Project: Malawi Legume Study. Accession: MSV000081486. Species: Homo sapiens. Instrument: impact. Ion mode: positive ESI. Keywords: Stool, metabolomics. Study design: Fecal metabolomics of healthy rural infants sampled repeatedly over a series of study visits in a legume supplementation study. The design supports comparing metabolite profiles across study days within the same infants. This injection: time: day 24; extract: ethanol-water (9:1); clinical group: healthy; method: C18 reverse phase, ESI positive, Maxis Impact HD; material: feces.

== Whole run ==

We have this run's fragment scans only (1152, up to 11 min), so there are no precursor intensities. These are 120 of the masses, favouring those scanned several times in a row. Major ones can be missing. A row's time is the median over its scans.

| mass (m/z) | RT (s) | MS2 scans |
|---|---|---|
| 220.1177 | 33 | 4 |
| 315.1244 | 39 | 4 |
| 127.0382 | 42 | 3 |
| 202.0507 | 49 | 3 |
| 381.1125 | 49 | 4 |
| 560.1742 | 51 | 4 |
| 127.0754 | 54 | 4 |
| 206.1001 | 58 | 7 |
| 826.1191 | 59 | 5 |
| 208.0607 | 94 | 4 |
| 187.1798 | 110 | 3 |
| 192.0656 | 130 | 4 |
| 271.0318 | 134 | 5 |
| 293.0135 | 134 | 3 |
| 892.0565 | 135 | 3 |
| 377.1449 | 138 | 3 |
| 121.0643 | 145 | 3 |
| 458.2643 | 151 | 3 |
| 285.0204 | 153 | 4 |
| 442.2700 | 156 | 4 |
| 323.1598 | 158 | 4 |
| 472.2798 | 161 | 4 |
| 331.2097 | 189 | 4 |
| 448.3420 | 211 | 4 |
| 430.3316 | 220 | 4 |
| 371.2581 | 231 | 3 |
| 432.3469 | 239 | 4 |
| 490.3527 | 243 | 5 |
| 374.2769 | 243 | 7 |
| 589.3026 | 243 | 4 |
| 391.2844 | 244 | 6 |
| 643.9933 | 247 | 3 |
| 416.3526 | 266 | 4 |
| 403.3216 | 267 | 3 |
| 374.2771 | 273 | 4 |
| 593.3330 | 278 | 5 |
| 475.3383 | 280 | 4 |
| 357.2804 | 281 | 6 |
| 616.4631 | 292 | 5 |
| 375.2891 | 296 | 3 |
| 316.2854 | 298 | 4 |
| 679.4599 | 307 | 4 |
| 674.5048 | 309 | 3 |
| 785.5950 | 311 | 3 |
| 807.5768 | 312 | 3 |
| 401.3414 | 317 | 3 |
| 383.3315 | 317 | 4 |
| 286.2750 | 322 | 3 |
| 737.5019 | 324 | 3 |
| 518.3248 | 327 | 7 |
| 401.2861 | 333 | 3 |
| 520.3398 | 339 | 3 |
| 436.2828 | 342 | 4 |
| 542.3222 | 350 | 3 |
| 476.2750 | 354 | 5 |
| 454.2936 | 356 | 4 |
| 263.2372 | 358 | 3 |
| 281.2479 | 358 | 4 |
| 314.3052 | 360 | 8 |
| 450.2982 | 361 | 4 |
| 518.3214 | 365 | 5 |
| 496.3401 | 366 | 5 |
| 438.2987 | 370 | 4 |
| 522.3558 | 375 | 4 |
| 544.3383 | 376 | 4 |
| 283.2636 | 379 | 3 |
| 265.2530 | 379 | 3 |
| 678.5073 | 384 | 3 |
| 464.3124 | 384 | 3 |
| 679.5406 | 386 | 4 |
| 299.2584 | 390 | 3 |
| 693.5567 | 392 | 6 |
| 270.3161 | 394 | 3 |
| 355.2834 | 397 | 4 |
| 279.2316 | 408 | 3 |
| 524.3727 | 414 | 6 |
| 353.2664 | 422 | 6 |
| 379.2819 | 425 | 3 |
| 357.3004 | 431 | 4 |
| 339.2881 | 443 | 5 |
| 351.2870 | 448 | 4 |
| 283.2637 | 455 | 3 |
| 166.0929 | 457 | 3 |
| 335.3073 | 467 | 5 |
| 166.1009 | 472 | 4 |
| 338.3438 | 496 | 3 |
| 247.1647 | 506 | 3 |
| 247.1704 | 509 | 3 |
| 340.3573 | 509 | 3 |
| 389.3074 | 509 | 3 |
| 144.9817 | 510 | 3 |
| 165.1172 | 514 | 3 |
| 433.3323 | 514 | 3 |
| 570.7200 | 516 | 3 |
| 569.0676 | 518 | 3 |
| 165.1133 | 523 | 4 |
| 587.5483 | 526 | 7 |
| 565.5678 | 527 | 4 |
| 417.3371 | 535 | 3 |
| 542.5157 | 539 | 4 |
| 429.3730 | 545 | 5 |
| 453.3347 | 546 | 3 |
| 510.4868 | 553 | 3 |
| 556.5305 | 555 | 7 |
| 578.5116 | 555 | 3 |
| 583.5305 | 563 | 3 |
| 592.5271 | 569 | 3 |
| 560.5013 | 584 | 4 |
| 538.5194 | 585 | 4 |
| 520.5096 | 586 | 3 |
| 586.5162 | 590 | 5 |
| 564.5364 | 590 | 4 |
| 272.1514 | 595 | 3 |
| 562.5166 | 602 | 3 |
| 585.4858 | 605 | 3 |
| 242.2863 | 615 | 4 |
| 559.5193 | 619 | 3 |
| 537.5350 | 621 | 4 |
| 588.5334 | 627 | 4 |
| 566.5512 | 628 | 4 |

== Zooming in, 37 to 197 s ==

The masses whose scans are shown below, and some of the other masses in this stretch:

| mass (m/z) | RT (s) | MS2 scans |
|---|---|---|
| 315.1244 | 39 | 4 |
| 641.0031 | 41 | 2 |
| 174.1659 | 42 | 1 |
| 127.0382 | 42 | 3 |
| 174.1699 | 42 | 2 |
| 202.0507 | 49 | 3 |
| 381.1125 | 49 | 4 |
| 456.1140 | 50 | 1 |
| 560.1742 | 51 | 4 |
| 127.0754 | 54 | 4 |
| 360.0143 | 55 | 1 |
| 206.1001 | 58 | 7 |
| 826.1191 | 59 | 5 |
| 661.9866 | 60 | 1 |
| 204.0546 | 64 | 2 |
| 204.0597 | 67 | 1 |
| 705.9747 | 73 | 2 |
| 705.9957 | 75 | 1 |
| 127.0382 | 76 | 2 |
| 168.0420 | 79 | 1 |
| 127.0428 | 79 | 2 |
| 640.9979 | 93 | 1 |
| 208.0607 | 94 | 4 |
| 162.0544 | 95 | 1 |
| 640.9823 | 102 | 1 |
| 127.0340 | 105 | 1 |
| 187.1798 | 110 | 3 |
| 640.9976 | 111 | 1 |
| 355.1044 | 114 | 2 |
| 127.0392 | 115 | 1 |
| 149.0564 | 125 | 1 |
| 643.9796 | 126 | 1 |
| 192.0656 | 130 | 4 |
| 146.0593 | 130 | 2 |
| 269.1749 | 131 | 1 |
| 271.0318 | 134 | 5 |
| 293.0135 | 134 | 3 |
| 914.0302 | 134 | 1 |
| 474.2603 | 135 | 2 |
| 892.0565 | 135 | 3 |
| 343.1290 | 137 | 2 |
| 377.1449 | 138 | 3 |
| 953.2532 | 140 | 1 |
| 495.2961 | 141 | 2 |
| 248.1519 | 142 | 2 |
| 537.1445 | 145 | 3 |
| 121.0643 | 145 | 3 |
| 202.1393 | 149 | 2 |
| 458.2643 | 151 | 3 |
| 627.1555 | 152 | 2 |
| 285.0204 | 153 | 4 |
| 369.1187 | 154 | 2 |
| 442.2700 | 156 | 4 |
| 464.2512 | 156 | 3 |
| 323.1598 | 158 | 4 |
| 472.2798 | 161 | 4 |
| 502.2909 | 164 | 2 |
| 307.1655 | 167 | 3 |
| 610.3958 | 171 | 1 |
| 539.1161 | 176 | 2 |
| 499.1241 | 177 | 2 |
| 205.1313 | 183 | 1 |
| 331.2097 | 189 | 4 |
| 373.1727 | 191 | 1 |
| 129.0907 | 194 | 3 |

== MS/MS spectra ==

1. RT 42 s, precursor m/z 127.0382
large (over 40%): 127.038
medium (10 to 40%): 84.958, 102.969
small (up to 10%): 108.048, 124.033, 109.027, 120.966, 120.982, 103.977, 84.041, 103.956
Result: Reads as inorganic or metal-containing ion.

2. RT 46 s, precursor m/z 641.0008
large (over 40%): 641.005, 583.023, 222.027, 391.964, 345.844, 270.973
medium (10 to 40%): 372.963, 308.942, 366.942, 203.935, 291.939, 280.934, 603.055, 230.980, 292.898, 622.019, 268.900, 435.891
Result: Reads as inorganic or metal-containing ion.

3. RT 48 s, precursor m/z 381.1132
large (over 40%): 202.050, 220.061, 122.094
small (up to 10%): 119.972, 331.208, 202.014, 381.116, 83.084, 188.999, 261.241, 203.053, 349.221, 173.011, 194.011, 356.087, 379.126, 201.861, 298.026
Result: Ion formula C12H26N2NaO6S2+; adduct and structure open. Likely class: Organic sulfuric acids and derivatives.
Peaks: 122.094 = C6H13NNa+ | 194.011 = C5H8NO5S+ | 220.061 = C6H15NNaO4S+ | 381.116 = C12H26N2NaO6S2+ (precursor)

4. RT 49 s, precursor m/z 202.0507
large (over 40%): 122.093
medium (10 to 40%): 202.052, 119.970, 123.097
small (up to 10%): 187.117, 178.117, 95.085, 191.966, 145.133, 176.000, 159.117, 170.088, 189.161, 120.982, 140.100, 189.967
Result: [M+Na]+ of C6H13NO3S, probably Cyclamate, O=S(=O)(O)NC1CCCCC1. Likely class: Organic sulfuric acids and derivatives. A better scan would help confirm this.
Possible structures for C6H13NO3S [M+Na]+ (probability): 0.73 Cyclamate, O=S(=O)(O)NC1CCCCC1 | 0.27 not listed
Peaks: 122.093 = C6H13NNa+ (loss of SO3) | 202.052 = C6H13NNaO3S+ (precursor)

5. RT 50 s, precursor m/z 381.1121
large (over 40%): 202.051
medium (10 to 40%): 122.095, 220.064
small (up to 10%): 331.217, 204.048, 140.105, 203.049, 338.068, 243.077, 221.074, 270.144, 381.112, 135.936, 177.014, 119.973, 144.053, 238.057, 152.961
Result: Comes out with scan 4, and together they fit one molecule, C6H13NO3S, as [M+Na]+ there and [2M+Na]+ here. That would make the ion C12H26N2NaO6S2+.
Peaks: 122.095 = C6H13NNa+ | 220.064 = C8H14NO4S+ | 381.112 = C12H26N2NaO6S2+ (precursor)

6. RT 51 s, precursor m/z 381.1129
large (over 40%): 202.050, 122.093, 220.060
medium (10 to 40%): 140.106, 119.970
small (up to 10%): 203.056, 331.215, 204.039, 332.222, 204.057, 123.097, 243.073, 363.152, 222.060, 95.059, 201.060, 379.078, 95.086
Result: Appears at about the same time as scan 4, and together they fit one molecule, C6H13NO3S, as [M+Na]+ there and [2M+Na]+ here. The ion is then C12H26N2NaO6S2+.
Peaks: 122.093 = C6H13NNa+ | 140.106 = C8H14NO+

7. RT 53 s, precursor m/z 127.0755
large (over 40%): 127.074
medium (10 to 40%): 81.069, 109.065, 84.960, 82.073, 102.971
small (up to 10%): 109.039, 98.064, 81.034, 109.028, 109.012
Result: Ion C7H11O2+, likely [M+H]+ of C7H10O2; structure open. A better scan would help confirm this.
Possible structures for C7H10O2 [M+H]+ (probability): 0.44 1-Cyclohexene-1-carboxylic acid, O=C(O)C1=CCCCC1 | 0.56 not listed
Peaks: 81.034 = C5H5O+ (loss of C2H6O) | 81.069 = C6H9+ (loss of CH2O2) | 109.065 = C7H9O+ (loss of H2O) | 127.074 = C7H11O2+ (precursor)

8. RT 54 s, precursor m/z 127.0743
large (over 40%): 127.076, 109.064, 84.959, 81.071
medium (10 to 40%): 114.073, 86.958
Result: Ion formula C7H11O2+; adduct and structure open.
Peaks: 81.071 = C6H9+ (loss of CH2O2) | 109.064 = C7H9O+ (loss of H2O) | 127.076 = C7H11O2+ (precursor)

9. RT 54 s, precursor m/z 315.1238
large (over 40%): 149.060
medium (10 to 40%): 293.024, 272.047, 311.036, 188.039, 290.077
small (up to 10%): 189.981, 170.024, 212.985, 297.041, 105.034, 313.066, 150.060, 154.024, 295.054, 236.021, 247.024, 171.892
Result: Tentatively Diethylene glycol dibenzoate, O=C(OCCOCCOC(=O)c1ccccc1)c1ccccc1 or a related isomer (C18H18O5, [M+H]+). A better scan would help confirm this.
Possible structures for C18H18O5 [M+H]+ (probability): 0.35 Diethylene glycol dibenzoate, O=C(OCCOCCOC(=O)c1ccccc1)c1ccccc1 | 0.65 not listed
Peaks: 105.034 = C7H5O+ | 149.060 = C9H9O2+

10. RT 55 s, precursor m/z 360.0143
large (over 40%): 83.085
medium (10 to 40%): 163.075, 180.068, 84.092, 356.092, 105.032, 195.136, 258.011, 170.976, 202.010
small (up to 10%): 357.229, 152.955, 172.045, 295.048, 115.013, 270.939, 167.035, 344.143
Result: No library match. Formula: undetermined. Fragments with one fitting formula: 83.085 C6H11+.

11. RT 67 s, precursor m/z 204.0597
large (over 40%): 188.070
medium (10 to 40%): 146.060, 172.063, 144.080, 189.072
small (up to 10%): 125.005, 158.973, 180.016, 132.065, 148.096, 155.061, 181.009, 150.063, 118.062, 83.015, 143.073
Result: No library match. Formula: undetermined. Fragments with one fitting formula: 144.080 C10H10N+, 132.065 C5H10NO3+.

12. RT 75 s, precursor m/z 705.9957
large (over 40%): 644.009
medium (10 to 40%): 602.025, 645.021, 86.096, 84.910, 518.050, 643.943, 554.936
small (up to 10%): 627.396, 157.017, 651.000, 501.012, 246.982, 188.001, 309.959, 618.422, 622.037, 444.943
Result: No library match. Formula: undetermined. Fragments with one fitting formula: 86.096 C5H12N+. Possible markers: 86.096 (leucine or isoleucine immonium).

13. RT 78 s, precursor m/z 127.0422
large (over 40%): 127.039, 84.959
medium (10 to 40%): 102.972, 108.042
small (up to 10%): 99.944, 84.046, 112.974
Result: Reads as inorganic or metal-containing ion. A better scan would help confirm this.

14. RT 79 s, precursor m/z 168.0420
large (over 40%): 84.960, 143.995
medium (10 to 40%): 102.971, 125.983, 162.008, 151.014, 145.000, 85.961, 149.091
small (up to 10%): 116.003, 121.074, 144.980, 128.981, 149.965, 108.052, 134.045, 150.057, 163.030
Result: Tentative composition C9H7NNaO+. This ion alone may not settle the call. Some main peaks are unassigned, so the spectrum may be mixed.

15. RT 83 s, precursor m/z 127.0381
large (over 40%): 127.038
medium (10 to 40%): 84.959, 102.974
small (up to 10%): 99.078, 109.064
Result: Reads as inorganic or metal-containing ion. A better scan would help confirm this.

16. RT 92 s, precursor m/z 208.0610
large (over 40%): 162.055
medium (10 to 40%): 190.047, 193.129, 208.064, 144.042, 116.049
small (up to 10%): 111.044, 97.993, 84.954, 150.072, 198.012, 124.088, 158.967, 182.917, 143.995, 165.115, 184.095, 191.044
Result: Ion formula C10H10NO4+; adduct and structure open.
Peaks: 111.044 = C6H7O2+ (loss of C4H3NO2) | 116.049 = C8H6N+ (loss of C2H4O4) | 162.055 = C9H8NO2+ (loss of CH2O2)

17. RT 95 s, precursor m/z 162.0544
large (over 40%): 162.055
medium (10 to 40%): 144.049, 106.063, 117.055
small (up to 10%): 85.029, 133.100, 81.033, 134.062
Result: Ion formula C9H8NO2+; adduct and structure open. A better scan would help confirm this.

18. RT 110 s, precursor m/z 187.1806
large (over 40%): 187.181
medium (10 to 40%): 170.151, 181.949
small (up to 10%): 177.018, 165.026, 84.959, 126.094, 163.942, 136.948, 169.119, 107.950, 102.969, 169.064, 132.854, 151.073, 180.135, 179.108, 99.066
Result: Ion formula C10H23N2O+; adduct and structure open. A better scan would help confirm this.

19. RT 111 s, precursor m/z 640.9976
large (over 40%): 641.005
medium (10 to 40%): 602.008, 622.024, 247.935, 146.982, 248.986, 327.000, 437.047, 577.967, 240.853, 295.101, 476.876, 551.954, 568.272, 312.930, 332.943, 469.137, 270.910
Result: Reads as inorganic or metal-containing ion.

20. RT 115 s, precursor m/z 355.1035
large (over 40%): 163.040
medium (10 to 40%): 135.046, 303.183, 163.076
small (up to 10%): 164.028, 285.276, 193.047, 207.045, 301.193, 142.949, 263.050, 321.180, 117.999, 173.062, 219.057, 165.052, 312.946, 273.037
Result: Ion formula C16H19O9+; adduct and structure open. A better scan would help confirm this.

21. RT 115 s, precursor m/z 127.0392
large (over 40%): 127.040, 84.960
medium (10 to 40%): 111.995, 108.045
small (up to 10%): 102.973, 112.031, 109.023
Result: Ion formula C6H7O3+; adduct and structure open. A better scan would help confirm this.

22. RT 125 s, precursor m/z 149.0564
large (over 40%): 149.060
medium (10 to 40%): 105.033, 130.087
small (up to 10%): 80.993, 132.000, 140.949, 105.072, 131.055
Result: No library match. Formula: undetermined. Precursor loses C5H8 to 80.993.

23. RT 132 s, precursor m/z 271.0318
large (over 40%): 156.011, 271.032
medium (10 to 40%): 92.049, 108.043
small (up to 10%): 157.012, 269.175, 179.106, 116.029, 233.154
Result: Level 2: sulfamethizole | C9H10N4O2S2 | [M+H]+ | Cc1nnc(NS(=O)(=O)c2ccc(N)cc2)s1. Compound class: Benzene and substituted derivatives.
Peaks: 92.049 = C6H6N+ (*c1ccc(N)cc1) | 108.043 = C4H4N4+• | 156.011 = C6H6NO2S+ (*S(=O)(=O)c1ccc(N)cc1) | 271.032 = C9H11N4O2S2+ (precursor)

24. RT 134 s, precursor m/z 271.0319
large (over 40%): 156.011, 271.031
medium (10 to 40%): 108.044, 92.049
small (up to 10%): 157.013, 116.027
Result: C9H10N4O2S2, seen as [M+H]+. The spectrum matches sulfamethizole, Cc1nnc(NS(=O)(=O)c2ccc(N)cc2)s1 (MSI level 2). (Benzenoids / Benzene and substituted derivatives).
Peaks: 92.049 = C6H6N+ (*c1ccc(N)cc1) | 108.044 = C6H6NO+ | 116.027 = C3H6N3S+ | 156.011 = C6H6NO2S+ (*S(=O)(=O)c1ccc(N)cc1) | 271.031 = C9H11N4O2S2+ (precursor)

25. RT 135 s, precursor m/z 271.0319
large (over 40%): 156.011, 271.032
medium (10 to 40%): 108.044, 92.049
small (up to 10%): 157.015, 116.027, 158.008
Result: [M+H]+ of sulfamethizole (C9H10N4O2S2); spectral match. c1(N)ccc(S(=O)(=O)Nc2nnc(C)s2)cc1. (Benzenoids > Benzene and substituted derivatives).
Peaks: 92.049 = C6H6N+ (*c1ccc(N)cc1) | 108.044 = C6H6NO+ | 116.027 = C3H6N3S+ | 156.011 = C6H6NO2S+ (*S(=O)(=O)c1ccc(N)cc1) | 158.008 = C6H8NS2+ | 271.032 = C9H11N4O2S2+ (precursor)

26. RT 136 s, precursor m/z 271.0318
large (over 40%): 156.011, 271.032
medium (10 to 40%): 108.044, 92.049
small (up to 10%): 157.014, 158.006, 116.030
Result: Neutral formula C9H10N4O2S2 ([M+H]+); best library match sulfamethizole, SMILES Cc1nnc(NS(=O)(=O)c2ccc(N)cc2)s1. Class: Benzenoids > Benzene and substituted derivatives.
Peaks: 92.049 = C6H6N+ (*c1ccc(N)cc1) | 108.044 = C6H6NO+ | 156.011 = C6H6NO2S+ (*S(=O)(=O)c1ccc(N)cc1) | 271.032 = C9H11N4O2S2+ (precursor)

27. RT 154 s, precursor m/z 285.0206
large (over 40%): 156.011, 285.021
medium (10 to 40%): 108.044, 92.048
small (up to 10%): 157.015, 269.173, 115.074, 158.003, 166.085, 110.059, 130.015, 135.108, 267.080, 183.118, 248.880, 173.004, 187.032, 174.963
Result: Tentative: Sulfachloropyridazine (C10H9ClN4O2S, [M+H]+), Nc1ccc(S(=O)(=O)Nc2ccc(Cl)nn2)cc1, or a close isomer. Ambiguous: Sulfaclozine (Nc1ccc(S(=O)(=O)Nc2cncc(Cl)n2)cc1) fits too. Compound class: Benzene and substituted derivatives.
Peaks: 108.044 = C6H6NO+ | 156.011 = C6H6NO2S+ | 285.021 = C10H10ClN4O2S+ (precursor)

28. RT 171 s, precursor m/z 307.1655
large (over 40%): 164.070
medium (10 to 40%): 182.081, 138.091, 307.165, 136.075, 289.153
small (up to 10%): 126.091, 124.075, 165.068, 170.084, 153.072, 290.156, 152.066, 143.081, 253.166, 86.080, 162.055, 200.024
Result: Ion formula C16H23N2O4+; adduct and structure open.
Peaks: 124.075 = C7H10NO+ | 126.091 = C7H12NO+ | 136.075 = C8H10NO+ | 138.091 = C8H12NO+ | 143.081 = C6H11N2O2+ | 162.055 = C9H8NO2+ | 164.070 = C9H10NO2+ | 182.081 = C9H12NO3+ | 289.153 = C16H21N2O3+ (loss of H2O) | 307.165 = C16H23N2O4+ (precursor)

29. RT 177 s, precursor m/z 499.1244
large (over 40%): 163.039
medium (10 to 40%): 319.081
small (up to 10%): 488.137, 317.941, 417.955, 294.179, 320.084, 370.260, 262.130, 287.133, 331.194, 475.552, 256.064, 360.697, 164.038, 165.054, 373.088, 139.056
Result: Ion formula C25H23O11+; adduct and structure open.
Peaks: 163.039 = C9H7O3+ | 165.054 = C9H9O3+ | 319.081 = C16H15O7+

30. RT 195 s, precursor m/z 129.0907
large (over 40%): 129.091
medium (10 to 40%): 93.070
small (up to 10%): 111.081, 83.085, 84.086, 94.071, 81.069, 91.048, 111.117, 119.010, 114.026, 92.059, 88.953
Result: Ion C7H13O2+, likely [M+H]+ of C7H12O2; structure open.
Possible structures for C7H12O2 [M+H]+ (probability): 0.16 Cyclohexanecarboxylic acid, O=C(O)C1CCCCC1 | 0.03 Heptan-2,5-dione, CCC(=O)CCC(C)=O | 0.81 not listed
Peaks: 81.069 = C6H9+ (loss of CH4O2) | 83.085 = C6H11+ (loss of CH2O2) | 93.070 = C7H9+ (loss of 2 H2O) | 111.081 = C7H11O+ (loss of H2O) | 129.091 = C7H13O2+ (precursor)

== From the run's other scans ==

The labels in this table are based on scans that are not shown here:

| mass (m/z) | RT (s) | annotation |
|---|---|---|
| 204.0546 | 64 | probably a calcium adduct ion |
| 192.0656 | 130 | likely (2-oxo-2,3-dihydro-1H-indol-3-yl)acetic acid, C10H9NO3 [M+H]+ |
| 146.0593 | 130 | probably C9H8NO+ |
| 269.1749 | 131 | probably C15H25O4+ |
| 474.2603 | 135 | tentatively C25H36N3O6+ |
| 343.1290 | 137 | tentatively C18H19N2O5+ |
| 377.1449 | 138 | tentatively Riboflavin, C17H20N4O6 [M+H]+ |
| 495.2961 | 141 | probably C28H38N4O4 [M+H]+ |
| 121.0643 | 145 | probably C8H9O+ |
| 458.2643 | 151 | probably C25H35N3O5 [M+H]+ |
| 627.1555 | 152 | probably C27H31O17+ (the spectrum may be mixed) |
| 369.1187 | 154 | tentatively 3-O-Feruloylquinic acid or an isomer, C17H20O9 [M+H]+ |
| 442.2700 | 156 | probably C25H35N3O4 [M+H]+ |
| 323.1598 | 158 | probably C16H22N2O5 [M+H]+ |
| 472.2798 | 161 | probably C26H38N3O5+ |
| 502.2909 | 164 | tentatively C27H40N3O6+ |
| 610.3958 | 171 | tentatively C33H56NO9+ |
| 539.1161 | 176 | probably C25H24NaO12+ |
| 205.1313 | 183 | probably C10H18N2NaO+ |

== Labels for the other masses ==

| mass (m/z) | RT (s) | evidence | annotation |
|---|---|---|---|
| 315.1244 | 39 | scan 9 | tentatively Diethylene glycol dibenzoate or an isomer, C18H18O5 [M+H]+, usually a lab contaminant |
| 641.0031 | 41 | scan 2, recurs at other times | probably an inorganic or metal-containing ion (perhaps background, or a peak's tail) |
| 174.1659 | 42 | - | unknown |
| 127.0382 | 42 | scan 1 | probably an inorganic or metal-containing ion |
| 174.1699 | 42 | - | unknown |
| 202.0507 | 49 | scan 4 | likely Cyclamate, C6H13NO3S [M+Na]+ |
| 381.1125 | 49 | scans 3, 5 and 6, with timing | probably [2M+Na]+ of the molecule that gives 202.0507 (likely Cyclamate) |
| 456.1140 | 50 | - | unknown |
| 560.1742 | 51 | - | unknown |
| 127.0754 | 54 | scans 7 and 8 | probably C7H10O2 [M+H]+ |
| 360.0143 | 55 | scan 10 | unknown |
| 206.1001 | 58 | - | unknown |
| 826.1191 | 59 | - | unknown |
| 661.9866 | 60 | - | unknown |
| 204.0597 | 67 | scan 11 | unknown |
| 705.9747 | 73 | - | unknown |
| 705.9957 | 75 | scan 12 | unknown |
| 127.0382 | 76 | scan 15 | probably an inorganic or metal-containing ion |
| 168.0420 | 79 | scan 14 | tentatively C9H7NNaO+ (the spectrum may be mixed) |
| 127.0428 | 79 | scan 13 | probably an inorganic or metal-containing ion |
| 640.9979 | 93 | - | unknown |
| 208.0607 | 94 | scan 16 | C10H10NO4+ |
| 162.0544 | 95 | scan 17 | probably C9H8NO2+ |
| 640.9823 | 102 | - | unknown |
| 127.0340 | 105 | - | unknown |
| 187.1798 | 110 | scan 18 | probably C10H23N2O+ |
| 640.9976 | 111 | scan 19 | probably an inorganic or metal-containing ion |
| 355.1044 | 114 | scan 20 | probably C16H19O9+ |
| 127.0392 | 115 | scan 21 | probably C6H7O3+ |
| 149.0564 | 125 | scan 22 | unknown |
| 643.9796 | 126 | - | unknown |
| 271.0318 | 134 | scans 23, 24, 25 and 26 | putatively sulfamethizole, C9H10N4O2S2 [M+H]+, often an added standard |
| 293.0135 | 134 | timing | probably [M+Na]+ of the molecule that gives 271.0318 (putatively sulfamethizole), often an added standard |
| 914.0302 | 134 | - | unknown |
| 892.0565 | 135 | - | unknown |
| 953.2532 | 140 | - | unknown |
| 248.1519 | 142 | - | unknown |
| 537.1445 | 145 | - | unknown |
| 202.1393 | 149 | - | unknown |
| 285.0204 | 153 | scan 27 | tentatively Sulfachloropyridazine or an isomer, C10H9ClN4O2S [M+H]+, often an added standard |
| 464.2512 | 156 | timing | probably [M+Na]+ of the molecule that gives 442.2700 (C25H35N3O4) |
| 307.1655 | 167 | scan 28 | C16H23N2O4+ |
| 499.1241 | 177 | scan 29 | C25H23O11+ |
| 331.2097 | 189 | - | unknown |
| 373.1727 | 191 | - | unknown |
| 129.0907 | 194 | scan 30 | probably C7H12O2 [M+H]+ |

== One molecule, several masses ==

- At 49 s, 2 masses probably come from one molecule, likely Cyclamate (C6H13NO3S): 202.0507 [M+Na]+ and 381.1125 [2M+Na]+.
- At 134 s, 2 masses probably come from one molecule, putatively sulfamethizole (C9H10N4O2S2), often an added standard: 271.0318 [M+H]+ and 293.0135 [M+Na]+.
- At 156 s, 2 masses probably come from one molecule, C25H35N3O4: 442.2700 [M+H]+ and 464.2512 [M+Na]+.